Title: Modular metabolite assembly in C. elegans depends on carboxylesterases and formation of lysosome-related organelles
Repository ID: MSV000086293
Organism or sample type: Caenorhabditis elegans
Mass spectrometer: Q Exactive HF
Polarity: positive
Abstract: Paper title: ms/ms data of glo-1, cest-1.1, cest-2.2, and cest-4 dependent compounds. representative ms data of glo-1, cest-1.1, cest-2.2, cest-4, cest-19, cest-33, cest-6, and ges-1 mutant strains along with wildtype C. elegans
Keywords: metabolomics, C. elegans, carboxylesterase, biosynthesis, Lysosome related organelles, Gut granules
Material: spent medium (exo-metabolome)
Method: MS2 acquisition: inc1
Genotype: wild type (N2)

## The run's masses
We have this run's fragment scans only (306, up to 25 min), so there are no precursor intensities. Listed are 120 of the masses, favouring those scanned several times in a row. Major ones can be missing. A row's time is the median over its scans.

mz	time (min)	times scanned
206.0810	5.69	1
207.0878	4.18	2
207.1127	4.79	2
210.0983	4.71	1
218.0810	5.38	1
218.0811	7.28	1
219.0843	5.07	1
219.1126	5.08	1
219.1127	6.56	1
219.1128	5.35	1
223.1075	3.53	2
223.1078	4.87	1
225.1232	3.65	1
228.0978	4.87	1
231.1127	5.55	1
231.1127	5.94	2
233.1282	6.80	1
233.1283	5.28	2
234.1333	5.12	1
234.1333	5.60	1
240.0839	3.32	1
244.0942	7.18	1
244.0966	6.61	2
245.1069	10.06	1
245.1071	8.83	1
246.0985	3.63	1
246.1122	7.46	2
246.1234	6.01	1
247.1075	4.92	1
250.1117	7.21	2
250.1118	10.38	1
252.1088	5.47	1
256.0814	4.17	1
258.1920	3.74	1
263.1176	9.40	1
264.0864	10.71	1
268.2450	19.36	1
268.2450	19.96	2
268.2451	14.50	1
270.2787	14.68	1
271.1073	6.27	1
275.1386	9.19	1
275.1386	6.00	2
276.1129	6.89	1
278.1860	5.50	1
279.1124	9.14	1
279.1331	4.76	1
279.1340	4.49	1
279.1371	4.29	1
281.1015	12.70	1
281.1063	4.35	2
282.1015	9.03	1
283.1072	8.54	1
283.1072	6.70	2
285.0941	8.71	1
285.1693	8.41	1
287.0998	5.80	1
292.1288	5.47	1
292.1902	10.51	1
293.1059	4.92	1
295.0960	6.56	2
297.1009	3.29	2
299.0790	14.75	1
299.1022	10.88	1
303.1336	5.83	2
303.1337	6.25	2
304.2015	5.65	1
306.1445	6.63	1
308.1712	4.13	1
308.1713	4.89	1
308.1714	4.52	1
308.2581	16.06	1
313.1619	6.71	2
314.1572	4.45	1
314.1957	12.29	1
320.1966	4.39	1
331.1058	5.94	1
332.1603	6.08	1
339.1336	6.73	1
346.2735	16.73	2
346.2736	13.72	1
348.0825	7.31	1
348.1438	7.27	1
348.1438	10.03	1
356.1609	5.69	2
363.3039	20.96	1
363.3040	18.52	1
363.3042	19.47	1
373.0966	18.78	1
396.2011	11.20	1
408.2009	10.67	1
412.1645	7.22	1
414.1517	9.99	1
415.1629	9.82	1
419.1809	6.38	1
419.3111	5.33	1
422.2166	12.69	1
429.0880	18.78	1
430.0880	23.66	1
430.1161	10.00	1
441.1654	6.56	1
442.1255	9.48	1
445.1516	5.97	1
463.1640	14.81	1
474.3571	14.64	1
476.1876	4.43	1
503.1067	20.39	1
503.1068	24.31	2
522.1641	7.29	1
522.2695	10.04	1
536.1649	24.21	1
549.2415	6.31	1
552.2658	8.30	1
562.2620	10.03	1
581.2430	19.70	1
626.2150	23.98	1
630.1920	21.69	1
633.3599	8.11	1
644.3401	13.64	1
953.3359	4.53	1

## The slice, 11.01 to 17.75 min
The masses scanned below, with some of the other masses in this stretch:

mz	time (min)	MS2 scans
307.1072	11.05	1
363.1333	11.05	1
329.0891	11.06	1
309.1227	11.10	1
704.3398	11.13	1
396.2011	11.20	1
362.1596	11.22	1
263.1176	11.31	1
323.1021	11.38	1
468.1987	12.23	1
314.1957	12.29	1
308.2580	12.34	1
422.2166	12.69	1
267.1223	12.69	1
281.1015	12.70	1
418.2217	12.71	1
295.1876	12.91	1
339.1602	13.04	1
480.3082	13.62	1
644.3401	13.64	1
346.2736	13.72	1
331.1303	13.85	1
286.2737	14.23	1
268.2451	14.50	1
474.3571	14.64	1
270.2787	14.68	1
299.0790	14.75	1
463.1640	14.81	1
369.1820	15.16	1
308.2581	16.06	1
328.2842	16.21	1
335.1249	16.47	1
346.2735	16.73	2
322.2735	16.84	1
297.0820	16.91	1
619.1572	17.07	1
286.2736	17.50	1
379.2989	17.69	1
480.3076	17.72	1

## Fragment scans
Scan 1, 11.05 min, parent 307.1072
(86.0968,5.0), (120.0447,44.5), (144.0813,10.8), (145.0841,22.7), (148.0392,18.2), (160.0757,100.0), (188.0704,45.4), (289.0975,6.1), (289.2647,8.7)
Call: Ion formula C18H15N2O3+; adduct and structure open. Estimated probability 0.98.
Peak assignments: 289.0975 C18H13N2O2+ (loss of H2O); 188.0704 C11H10NO2+ (loss of C7H5NO); 160.0757 C10H10NO+ (loss of C8H5NO2); 148.0392 C8H6NO2+ (loss of C10H9NO); 144.0813 C10H10N+ (loss of C8H5NO3); 120.0447 C7H6NO+ (loss of C11H9NO2)

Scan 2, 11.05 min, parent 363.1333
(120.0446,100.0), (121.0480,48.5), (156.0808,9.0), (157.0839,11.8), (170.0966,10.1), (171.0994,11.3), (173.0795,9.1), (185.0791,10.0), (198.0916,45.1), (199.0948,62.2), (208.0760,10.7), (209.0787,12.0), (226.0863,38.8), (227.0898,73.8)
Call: Ion formula probably C21H19N2O4+.

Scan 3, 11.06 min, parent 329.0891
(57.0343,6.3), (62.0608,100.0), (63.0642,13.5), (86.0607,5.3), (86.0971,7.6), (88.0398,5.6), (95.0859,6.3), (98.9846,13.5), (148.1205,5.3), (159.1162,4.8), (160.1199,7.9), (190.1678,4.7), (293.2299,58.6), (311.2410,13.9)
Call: Ion formula C18H14N2NaO3+; adduct and structure open. Another ion of the same compound would help confirm this.

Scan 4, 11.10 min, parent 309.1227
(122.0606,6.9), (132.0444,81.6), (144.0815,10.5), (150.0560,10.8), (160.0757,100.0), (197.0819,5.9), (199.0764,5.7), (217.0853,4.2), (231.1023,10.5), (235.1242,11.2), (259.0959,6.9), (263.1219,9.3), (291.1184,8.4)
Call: Small ions: 144.0815 C10H10N+, 122.0606 C7H8NO+. Ranked ion formulas (unconfirmed): C18H17N2O3+, score 0.35. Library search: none.

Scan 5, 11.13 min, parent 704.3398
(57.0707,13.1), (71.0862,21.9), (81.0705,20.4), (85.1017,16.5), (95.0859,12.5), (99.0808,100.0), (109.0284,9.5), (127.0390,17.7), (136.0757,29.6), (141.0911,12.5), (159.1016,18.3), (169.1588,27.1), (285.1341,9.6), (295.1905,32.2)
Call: [M+H]+ of C33H54NO13P; a weak lead is CCCCCCCCCCC(=O)OC1C(Oc2ccc(C(O)CN)cc2)OC(COC(=O)CC(=O)CCCCC)C(O)C1OP(=O)(O)O or something close to it. Estimated probability 0.50.
Ranked candidates for C33H54NO13P [M+H]+: CCCCCCCCCCC(=O)OC1C(Oc2ccc(C(O)CN)cc2)OC(COC(=O)CC(=O)CCCCC)C(O)C1OP(=O)(O)O, p=32%; something else, p=68%
Peak assignments: 295.1905 C17H27O4+; 285.1341 C14H21O6+; 169.1588 C11H21O+; 159.1016 C8H15O3+; 141.0911 C8H13O2+; 136.0757 C8H10NO+; 127.0390 C6H7O3+; 109.0284 C6H5O2+; 99.0808 C6H11O+; 95.0859 C7H11+; 85.1017 C6H13+; 81.0705 C6H9+; 71.0862 C5H11+; 57.0707 C4H9+

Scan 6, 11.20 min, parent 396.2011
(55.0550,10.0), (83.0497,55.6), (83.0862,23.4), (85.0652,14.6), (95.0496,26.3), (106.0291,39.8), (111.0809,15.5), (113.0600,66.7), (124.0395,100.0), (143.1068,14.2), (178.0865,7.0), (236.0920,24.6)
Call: Ion formula probably C20H30NO7+. Estimated probability 0.51.
Peak assignments: 236.0920 C12H14NO4+ (loss of C8H16O3); 178.0865 C10H12NO2+; 143.1068 C8H15O2+; 113.0600 C6H9O2+; 111.0809 C7H11O+; 95.0496 C6H7O+; 85.0652 C5H9O+; 83.0862 C6H11+; 83.0497 C5H7O+; 55.0550 C4H7+

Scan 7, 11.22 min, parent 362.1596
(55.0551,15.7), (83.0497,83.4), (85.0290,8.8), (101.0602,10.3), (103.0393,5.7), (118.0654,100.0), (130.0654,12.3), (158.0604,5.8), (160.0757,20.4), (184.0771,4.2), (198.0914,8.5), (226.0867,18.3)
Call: [M+H]+ of C19H23NO6; best candidate, uncertain: CC=C(C)C(=O)OCC1OC(n2ccc3ccccc32)C(O)C(O)C1O. Estimated probability 0.67.
Ranked candidates for C19H23NO6 [M+H]+: CC=C(C)C(=O)OCC1OC(n2ccc3ccccc32)C(O)C(O)C1O, p=67%; something else, p=33%
Peak assignments: 226.0867 C14H12NO2+ (loss of C5H12O4); 198.0914 C13H12NO+ (loss of C6H12O5); 184.0771 C12H10NO+ (loss of C7H14O5); 160.0757 C10H10NO+; 158.0604 C10H8NO+; 130.0654 C9H8N+; 118.0654 C8H8N+; 103.0393 C4H7O3+; 101.0602 C5H9O2+; 85.0290 C4H5O2+; 83.0497 C5H7O+; 55.0551 C4H7+

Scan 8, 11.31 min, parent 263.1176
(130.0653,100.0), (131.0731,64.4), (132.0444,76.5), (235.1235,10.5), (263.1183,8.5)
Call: Ion C17H15N2O+, likely [M+H]+ of C17H14N2O; structure open. Estimated probability 0.90. Likely class: Indoles and derivatives.
Ranked candidates for C17H14N2O [M+H]+: 3-(1-methylindol-3-yl)-1,3-dihydroindol-2-one, Cn1cc(C2C(=O)Nc3ccccc32)c2ccccc21, p=17%; Cc1[nH]c2ccccc2c1C1C(=O)Nc2ccccc21 (in silico), p=15%; something else, p=68%
Peak assignments: 263.1183 C17H15N2O+ precursor; 235.1235 C16H15N2+ (loss of CO); 132.0444 C8H6NO+ (loss of C9H9N); 131.0731 C9H9N+•; 130.0653 C9H8N+ (loss of C8H7NO)

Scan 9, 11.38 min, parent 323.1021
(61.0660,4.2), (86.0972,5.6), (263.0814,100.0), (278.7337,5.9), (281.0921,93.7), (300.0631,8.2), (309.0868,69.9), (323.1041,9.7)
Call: [M+H]+ of C18H14N2O4; best candidate, uncertain: COC(=O)c1cc2c([nH]c3ccccc32)c(-c2ccc(CO)o2)n1. Estimated probability 0.64.
Ranked candidates for C18H14N2O4 [M+H]+: COC(=O)c1cc2c([nH]c3ccccc32)c(-c2ccc(CO)o2)n1, p=64%; something else, p=36%
Peak assignments: 323.1041 C18H15N2O4+ precursor; 309.0868 C17H13N2O4+ (loss of CH2); 281.0921 C16H13N2O3+ (loss of C2H2O); 263.0814 C16H11N2O2+ (loss of C2H4O2)

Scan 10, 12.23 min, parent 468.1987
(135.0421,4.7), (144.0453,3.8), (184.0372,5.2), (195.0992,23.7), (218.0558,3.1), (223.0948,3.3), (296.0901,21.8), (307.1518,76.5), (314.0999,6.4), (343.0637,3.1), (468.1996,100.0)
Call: Ion C24H31NNaO7+, likely [M+Na]+ of C24H31NO7; structure open. Estimated probability 0.97.
Ranked candidates for C24H31NO7 [M+Na]+: icas#3, CC(CCCCC=CC(=O)O)OC1OC(C)C(OC(=O)c2c[nH]c3ccccc23)CC1O, p=34%; icos#3, CC1OC(OCCCCCCC=CC(=O)O)C(O)CC1OC(=O)c1c[nH]c2ccccc12, p=14%; something else, p=52%
Peak assignments: 468.1996 C24H31NNaO7+ precursor; 314.0999 C15H17NNaO5+ (loss of C9H14O2); 307.1518 C15H24NaO5+ (loss of C9H7NO2); 296.0901 C15H15NNaO4+ (loss of C9H16O3); 223.0948 C10H16NaO4+; 195.0992 C9H16NaO3+; 184.0372 C9H7NNaO2+; 144.0453 C9H6NO+; 135.0421 C6H8NaO2+

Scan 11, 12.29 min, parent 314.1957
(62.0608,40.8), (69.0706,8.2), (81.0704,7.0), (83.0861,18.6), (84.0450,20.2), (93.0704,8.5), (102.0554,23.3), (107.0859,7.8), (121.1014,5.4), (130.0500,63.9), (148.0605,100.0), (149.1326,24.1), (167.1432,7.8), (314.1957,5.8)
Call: Ion formula C16H28NO5+; adduct and structure open. Estimated probability 0.99. Likely class: Carboxylic acids and derivatives.
Peak assignments: 314.1957 C16H28NO5+ precursor; 167.1432 C11H19O+ (loss of C5H9NO4); 149.1326 C11H17+ (loss of C5H11NO5); 148.0605 C5H10NO4+ (loss of C11H18O); 130.0500 C5H8NO3+ (loss of C11H20O2); 121.1014 C9H13+ (loss of C7H15NO5); 107.0859 C8H11+; 102.0554 C4H8NO2+; 93.0704 C7H9+; 84.0450 C4H6NO+; 83.0861 C6H11+; 81.0704 C6H9+; 69.0706 C5H9+; 62.0608 C2H8NO+

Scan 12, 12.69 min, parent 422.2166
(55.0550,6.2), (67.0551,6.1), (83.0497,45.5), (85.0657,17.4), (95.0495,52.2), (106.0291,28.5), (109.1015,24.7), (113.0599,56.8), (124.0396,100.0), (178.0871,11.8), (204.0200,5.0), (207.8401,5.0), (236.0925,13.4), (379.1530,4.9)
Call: Ranked ion formulas (unconfirmed): C22H32NO7+, score 0.67. Under C22H32NO7+: fragment formulas: 236.0925 C12H14NO4+, 178.0871 C10H12NO2+, 113.0599 C6H9O2+, 109.1015 C8H13+, 95.0495 C6H7O+, 85.0657 C5H9O+, 83.0497 C5H7O+, 67.0551 C5H7+, 55.0550 C4H7+. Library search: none.

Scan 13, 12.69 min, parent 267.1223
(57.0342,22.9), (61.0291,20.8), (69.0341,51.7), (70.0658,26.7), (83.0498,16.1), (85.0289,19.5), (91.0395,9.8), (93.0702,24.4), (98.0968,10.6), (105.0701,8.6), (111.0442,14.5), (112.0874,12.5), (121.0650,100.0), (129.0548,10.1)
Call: Precursor loses C6H10O4 to 121.0650. Small ions: 129.0548 C6H9O3+, 121.0650 C8H9O+, 112.0874 C5H10N3+, 111.0442 C6H7O2+, 105.0701 C8H9+, 98.0968 C6H12N+, 93.0702 C7H9+, 91.0395 C3H7O3+, 85.0289 C4H5O2+, 83.0498 C5H7O+, 70.0658 C4H8N+, 69.0341 C4H5O+, 61.0291 C2H5O2+, 57.0342 C3H5O+. Formula: undetermined. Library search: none.

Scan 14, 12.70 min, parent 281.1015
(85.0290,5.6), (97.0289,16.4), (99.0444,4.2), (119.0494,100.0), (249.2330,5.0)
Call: Ion formula C14H17O6+; adduct and structure open. Estimated probability 0.95.
Peak assignments: 119.0494 C8H7O+ (loss of C6H10O5); 99.0444 C5H7O2+ (loss of C9H10O4); 97.0289 C5H5O2+ (loss of C9H12O4); 85.0290 C4H5O2+ (loss of C10H12O4)

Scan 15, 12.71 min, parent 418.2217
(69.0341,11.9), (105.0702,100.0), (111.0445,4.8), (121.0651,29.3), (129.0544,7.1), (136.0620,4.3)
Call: Ranked ion formulas (unconfirmed): C23H32NO6+, score 0.57. Under C23H32NO6+: fragment formulas: 129.0544 C6H9O3+, 121.0651 C8H9O+, 111.0445 C6H7O2+, 105.0702 C8H9+, 69.0341 C4H5O+. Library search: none. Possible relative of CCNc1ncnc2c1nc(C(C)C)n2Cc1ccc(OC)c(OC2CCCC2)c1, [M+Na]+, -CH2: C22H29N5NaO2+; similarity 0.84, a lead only.

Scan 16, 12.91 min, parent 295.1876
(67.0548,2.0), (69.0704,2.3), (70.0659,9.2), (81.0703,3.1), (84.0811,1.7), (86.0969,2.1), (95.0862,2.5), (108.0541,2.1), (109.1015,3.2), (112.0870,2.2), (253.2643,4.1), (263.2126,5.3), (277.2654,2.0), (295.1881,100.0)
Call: Small ions: 112.0870 C5H10N3+, 109.1015 C8H13+, 95.0862 C7H11+, 86.0969 C5H12N+, 84.0811 C5H10N+, 81.0703 C6H9+, 70.0659 C4H8N+, 69.0704 C5H9+, 67.0548 C5H7+. Formula: undetermined. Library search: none.

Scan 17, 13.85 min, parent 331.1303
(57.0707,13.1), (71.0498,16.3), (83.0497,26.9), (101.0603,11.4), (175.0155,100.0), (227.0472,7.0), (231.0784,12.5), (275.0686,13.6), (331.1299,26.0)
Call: Precursor loses C4H8 to 275.0686. Ranked ion formulas (unconfirmed): C15H24O6P+, score 0.65; C20H20NaO3+, score 0.26. If right, neutral C15H23O6P, [M+H]+. Under C15H24O6P+: fragment formulas: 275.0686 C11H16O6P+, 231.0784 C10H16O4P+, 227.0472 C10H12O4P+, 175.0155 C6H8O4P+, 101.0603 C5H9O2+, 83.0497 C5H7O+, 71.0498 C4H7O+, 57.0707 C4H9+. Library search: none.

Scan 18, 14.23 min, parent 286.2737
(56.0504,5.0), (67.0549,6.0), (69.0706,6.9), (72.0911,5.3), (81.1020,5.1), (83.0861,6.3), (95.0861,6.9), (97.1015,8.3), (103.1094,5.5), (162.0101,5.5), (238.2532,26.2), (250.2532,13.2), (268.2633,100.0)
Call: Ion C17H36NO2+, likely [M+H]+ of C17H35NO2; structure open. Estimated probability 0.96.
Peak assignments: 268.2633 C17H34NO+ (loss of H2O); 250.2532 C17H32N+ (loss of 2 H2O); 238.2532 C16H32N+ (loss of CH4O2); 97.1015 C7H13+ (loss of C10H23NO2); 95.0861 C7H11+; 83.0861 C6H11+; 69.0706 C5H9+; 67.0549 C5H7+; 56.0504 C3H6N+

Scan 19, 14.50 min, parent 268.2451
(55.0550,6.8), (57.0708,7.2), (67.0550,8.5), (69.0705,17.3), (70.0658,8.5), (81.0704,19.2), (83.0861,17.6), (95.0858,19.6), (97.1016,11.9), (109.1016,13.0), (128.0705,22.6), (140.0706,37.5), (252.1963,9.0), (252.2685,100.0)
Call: Small ions: 55.0550 C4H7+. Formula: undetermined. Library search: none.

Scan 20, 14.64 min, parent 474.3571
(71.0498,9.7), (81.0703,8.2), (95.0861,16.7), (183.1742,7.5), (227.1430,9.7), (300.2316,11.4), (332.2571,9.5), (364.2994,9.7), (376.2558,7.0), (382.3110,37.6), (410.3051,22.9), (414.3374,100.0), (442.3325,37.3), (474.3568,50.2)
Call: Ion formula probably C29H48NO4+. Estimated probability 0.84.
Peak assignments: 474.3568 C29H48NO4+ precursor; 442.3325 C28H44NO3+ (loss of CH4O); 414.3374 C27H44NO2+ (loss of C2H4O2); 410.3051 C27H40NO2+; 382.3110 C26H40NO+ (loss of C3H8O3); 364.2994 C26H38N+; 227.1430 C16H19O+; 183.1742 C12H23O+; 95.0861 C7H11+; 81.0703 C6H9+; 71.0498 C4H7O+

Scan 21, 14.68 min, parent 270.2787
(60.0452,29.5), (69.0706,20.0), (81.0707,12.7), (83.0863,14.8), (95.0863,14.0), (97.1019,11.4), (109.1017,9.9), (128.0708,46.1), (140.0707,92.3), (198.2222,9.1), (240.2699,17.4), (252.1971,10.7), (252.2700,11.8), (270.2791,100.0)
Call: Ion formula C17H36NO+; adduct and structure open.

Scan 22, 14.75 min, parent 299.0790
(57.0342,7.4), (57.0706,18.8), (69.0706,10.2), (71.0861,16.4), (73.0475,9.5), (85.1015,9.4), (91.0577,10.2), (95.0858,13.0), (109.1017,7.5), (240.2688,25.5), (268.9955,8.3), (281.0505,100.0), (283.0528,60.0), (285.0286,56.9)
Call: Small ions: 109.1017 C8H13+, 95.0858 C7H11+, 85.1015 C6H13+, 71.0861 C5H11+, 69.0706 C5H9+, 57.0706 C4H9+, 57.0342 C3H5O+. Formula: undetermined. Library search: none.

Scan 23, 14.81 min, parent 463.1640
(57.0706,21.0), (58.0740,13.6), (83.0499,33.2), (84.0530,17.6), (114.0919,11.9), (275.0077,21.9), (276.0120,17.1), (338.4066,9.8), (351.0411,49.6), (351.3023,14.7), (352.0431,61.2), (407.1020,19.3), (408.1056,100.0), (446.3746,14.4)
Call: Precursor loses C4H8 to 407.1020. Small ions: 114.0919 C6H12NO+, 83.0499 C5H7O+. Formula: undetermined. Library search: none.

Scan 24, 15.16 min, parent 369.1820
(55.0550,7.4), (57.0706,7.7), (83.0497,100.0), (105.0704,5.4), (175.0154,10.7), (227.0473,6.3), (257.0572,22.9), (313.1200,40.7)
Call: Ion formula probably C21H25N2O4+. Estimated probability 0.73.
Peak assignments: 313.1200 C17H17N2O4+ (loss of C4H8); 257.0572 C13H9N2O4+ (loss of C8H16); 105.0704 C8H9+; 83.0497 C5H7O+; 57.0706 C4H9+; 55.0550 C4H7+

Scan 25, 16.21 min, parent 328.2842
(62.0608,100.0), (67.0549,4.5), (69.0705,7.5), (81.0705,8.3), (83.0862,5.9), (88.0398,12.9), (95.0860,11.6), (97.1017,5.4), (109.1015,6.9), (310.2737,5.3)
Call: Ion formula C19H38NO3+; adduct and structure open. Estimated probability 1.00.
Peak assignments: 310.2737 C19H36NO2+ (loss of H2O); 109.1015 C8H13+; 97.1017 C7H13+; 95.0860 C7H11+; 88.0398 C3H6NO2+; 83.0862 C6H11+; 81.0705 C6H9+; 69.0705 C5H9+; 67.0549 C5H7+; 62.0608 C2H8NO+

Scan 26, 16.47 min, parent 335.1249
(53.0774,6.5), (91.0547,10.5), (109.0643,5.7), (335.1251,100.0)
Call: Ion formula probably C19H20NaO4+. Estimated probability 0.64.
Ranked candidates for C19H20O4 [M+Na]+: Benzyl butyl phthalate, CCCCOC(=O)c1ccccc1C(=O)OCc1ccccc1, p=37%; something else, p=63%
Peak assignments: 335.1251 C19H20NaO4+ precursor; 109.0643 C7H9O+; 91.0547 C7H7+

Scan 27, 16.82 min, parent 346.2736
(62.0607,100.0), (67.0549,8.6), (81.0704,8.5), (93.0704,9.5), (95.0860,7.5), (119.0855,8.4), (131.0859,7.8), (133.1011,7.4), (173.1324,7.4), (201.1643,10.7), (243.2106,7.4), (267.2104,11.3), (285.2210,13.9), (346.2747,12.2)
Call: NAE 20:5, C22H35NO2, [M+H]+; N-acylethanolamine by its class-specific fragments.
Peak assignments: 346.2747 C22H36NO2+ precursor; 285.2210 C20H29O+ (loss of C2H7NO); 267.2104 C20H27+; 243.2106 C18H27+ (loss of C4H9NO2); 201.1643 C15H21+ (loss of C7H15NO2); 173.1324 C13H17+ (loss of C9H19NO2); 133.1011 C10H13+; 131.0859 C10H11+; 119.0855 C9H11+; 95.0860 C7H11+; 93.0704 C7H9+; 81.0704 C6H9+; 67.0549 C5H7+; 62.0607 C2H8NO+

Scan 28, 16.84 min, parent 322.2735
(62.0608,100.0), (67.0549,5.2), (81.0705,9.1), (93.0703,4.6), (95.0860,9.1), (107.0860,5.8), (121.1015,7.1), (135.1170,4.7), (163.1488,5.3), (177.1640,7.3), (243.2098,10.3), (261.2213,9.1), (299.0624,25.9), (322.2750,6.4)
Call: Level 3: NAE 18:3 | C20H35NO2 | [M+H]+. The chain is known only by its carbons and double bonds.
Peak assignments: 322.2750 C20H36NO2+ precursor; 261.2213 C18H29O+ (loss of C2H7NO); 177.1640 C13H21+ (loss of C7H15NO2); 163.1488 C12H19+ (loss of C8H17NO2); 135.1170 C10H15+ (loss of C10H21NO2); 121.1015 C9H13+; 107.0860 C8H11+; 95.0860 C7H11+; 93.0703 C7H9+; 81.0705 C6H9+; 67.0549 C5H7+; 62.0608 C2H8NO+

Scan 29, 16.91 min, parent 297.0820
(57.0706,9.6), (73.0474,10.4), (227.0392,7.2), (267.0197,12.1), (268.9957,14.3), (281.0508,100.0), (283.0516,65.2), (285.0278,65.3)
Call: Likely iron adduct ion: FeC10H25O4S+. Estimated probability 0.84.

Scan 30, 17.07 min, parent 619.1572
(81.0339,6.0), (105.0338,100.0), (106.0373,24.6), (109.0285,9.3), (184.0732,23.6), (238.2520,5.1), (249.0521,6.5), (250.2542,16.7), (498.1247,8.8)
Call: Ion formula probably C34H28NaO10+. Estimated probability 0.65.
Ranked candidates for C34H28O10 [M+Na]+: O=C(OCC1OC(O)C(OC(=O)c2ccccc2)C(OC(=O)c2ccccc2)C1OC(=O)c1ccccc1)c1ccccc1, p=45%; O=C(OCC1OC(OC(=O)c2ccccc2)C(OC(=O)c2ccccc2)C(OC(=O)c2ccccc2)C1O)c1ccccc1, p=5%; something else, p=50%
Peak assignments: 249.0521 C14H10NaO3+; 109.0285 C6H5O2+; 105.0338 C7H5O+; 81.0339 C5H5O+

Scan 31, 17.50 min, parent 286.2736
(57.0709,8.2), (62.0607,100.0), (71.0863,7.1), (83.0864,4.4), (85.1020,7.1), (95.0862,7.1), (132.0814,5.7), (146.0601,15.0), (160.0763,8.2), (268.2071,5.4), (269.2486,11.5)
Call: [M+H]+ of NAE 15:0, C17H35NO2 (rule-based lipid annotation).
Peak assignments: 269.2486 C17H33O2+ (loss of NH3); 95.0862 C7H11+; 85.1020 C6H13+; 83.0864 C6H11+; 71.0863 C5H11+; 62.0607 C2H8NO+; 57.0709 C4H9+

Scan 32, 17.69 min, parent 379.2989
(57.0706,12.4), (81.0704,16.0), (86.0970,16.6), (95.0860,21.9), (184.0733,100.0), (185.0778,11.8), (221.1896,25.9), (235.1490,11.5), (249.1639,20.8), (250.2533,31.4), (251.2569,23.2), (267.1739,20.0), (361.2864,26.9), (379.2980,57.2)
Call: Small ions: 95.0860 C7H11+, 86.0970 C5H12N+, 81.0704 C6H9+, 57.0706 C4H9+. Formula: undetermined. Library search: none.

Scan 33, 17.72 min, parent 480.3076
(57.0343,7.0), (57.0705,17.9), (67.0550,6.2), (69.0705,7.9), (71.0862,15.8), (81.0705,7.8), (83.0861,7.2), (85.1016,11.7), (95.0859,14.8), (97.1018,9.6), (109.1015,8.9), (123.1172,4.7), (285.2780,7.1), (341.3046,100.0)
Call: Ion formula probably C23H47NO7P+. Estimated probability 0.85.
Peak assignments: 341.3046 C21H41O3+ (loss of C2H6NO4P); 123.1172 C9H15+; 109.1015 C8H13+; 97.1018 C7H13+; 95.0859 C7H11+; 85.1016 C6H13+; 83.0861 C6H11+; 81.0705 C6H9+; 71.0862 C5H11+; 69.0705 C5H9+; 67.0550 C5H7+; 57.0705 C4H9+; 57.0343 C3H5O+

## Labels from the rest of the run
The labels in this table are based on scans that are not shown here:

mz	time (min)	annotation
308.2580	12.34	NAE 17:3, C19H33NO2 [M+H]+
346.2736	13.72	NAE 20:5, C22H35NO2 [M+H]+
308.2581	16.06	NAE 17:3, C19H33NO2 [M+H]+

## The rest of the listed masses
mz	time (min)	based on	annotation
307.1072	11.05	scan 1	C18H15N2O3+
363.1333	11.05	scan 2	tentatively C21H19N2O4+
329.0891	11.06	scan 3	probably C18H14N2NaO3+
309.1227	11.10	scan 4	unlabelled
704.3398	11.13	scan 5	tentatively CCCCCCCCCCC(=O)OC1C(Oc2ccc(C(O)CN)cc2)OC(COC(=O)CC(=O)CCCCC)C(O)C1OP(=O)(O)O or an isomer, C33H54NO13P [M+H]+
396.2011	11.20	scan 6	tentatively C20H30NO7+
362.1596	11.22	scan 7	tentatively CC=C(C)C(=O)OCC1OC(n2ccc3ccccc32)C(O)C(O)C1O, C19H23NO6 [M+H]+
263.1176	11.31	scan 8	probably C17H14N2O [M+H]+
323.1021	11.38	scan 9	tentatively COC(=O)c1cc2c([nH]c3ccccc32)c(-c2ccc(CO)o2)n1, C18H14N2O4 [M+H]+
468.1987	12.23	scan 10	probably C24H31NO7 [M+Na]+
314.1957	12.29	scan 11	C16H28NO5+
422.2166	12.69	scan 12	unlabelled
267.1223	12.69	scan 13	unlabelled
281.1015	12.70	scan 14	C14H17O6+
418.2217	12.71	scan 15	unlabelled
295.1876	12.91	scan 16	unlabelled
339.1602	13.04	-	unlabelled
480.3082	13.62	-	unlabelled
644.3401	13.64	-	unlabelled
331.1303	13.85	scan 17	unlabelled
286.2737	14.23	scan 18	probably C17H35NO2 [M+H]+
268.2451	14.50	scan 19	unlabelled
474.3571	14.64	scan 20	tentatively C29H48NO4+
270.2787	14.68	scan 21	probably C17H36NO+
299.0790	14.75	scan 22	unlabelled
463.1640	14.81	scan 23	unlabelled
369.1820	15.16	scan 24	tentatively C21H25N2O4+
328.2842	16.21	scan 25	C19H38NO3+
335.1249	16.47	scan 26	tentatively C19H20NaO4+
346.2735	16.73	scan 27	NAE 20:5, C22H35NO2 [M+H]+
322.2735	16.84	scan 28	NAE 18:3, C20H35NO2 [M+H]+
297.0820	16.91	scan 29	probably an iron adduct ion
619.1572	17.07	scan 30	tentatively C34H28NaO10+
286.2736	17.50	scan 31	NAE 15:0, C17H35NO2 [M+H]+
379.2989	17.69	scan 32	unlabelled
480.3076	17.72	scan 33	tentatively C23H47NO7P+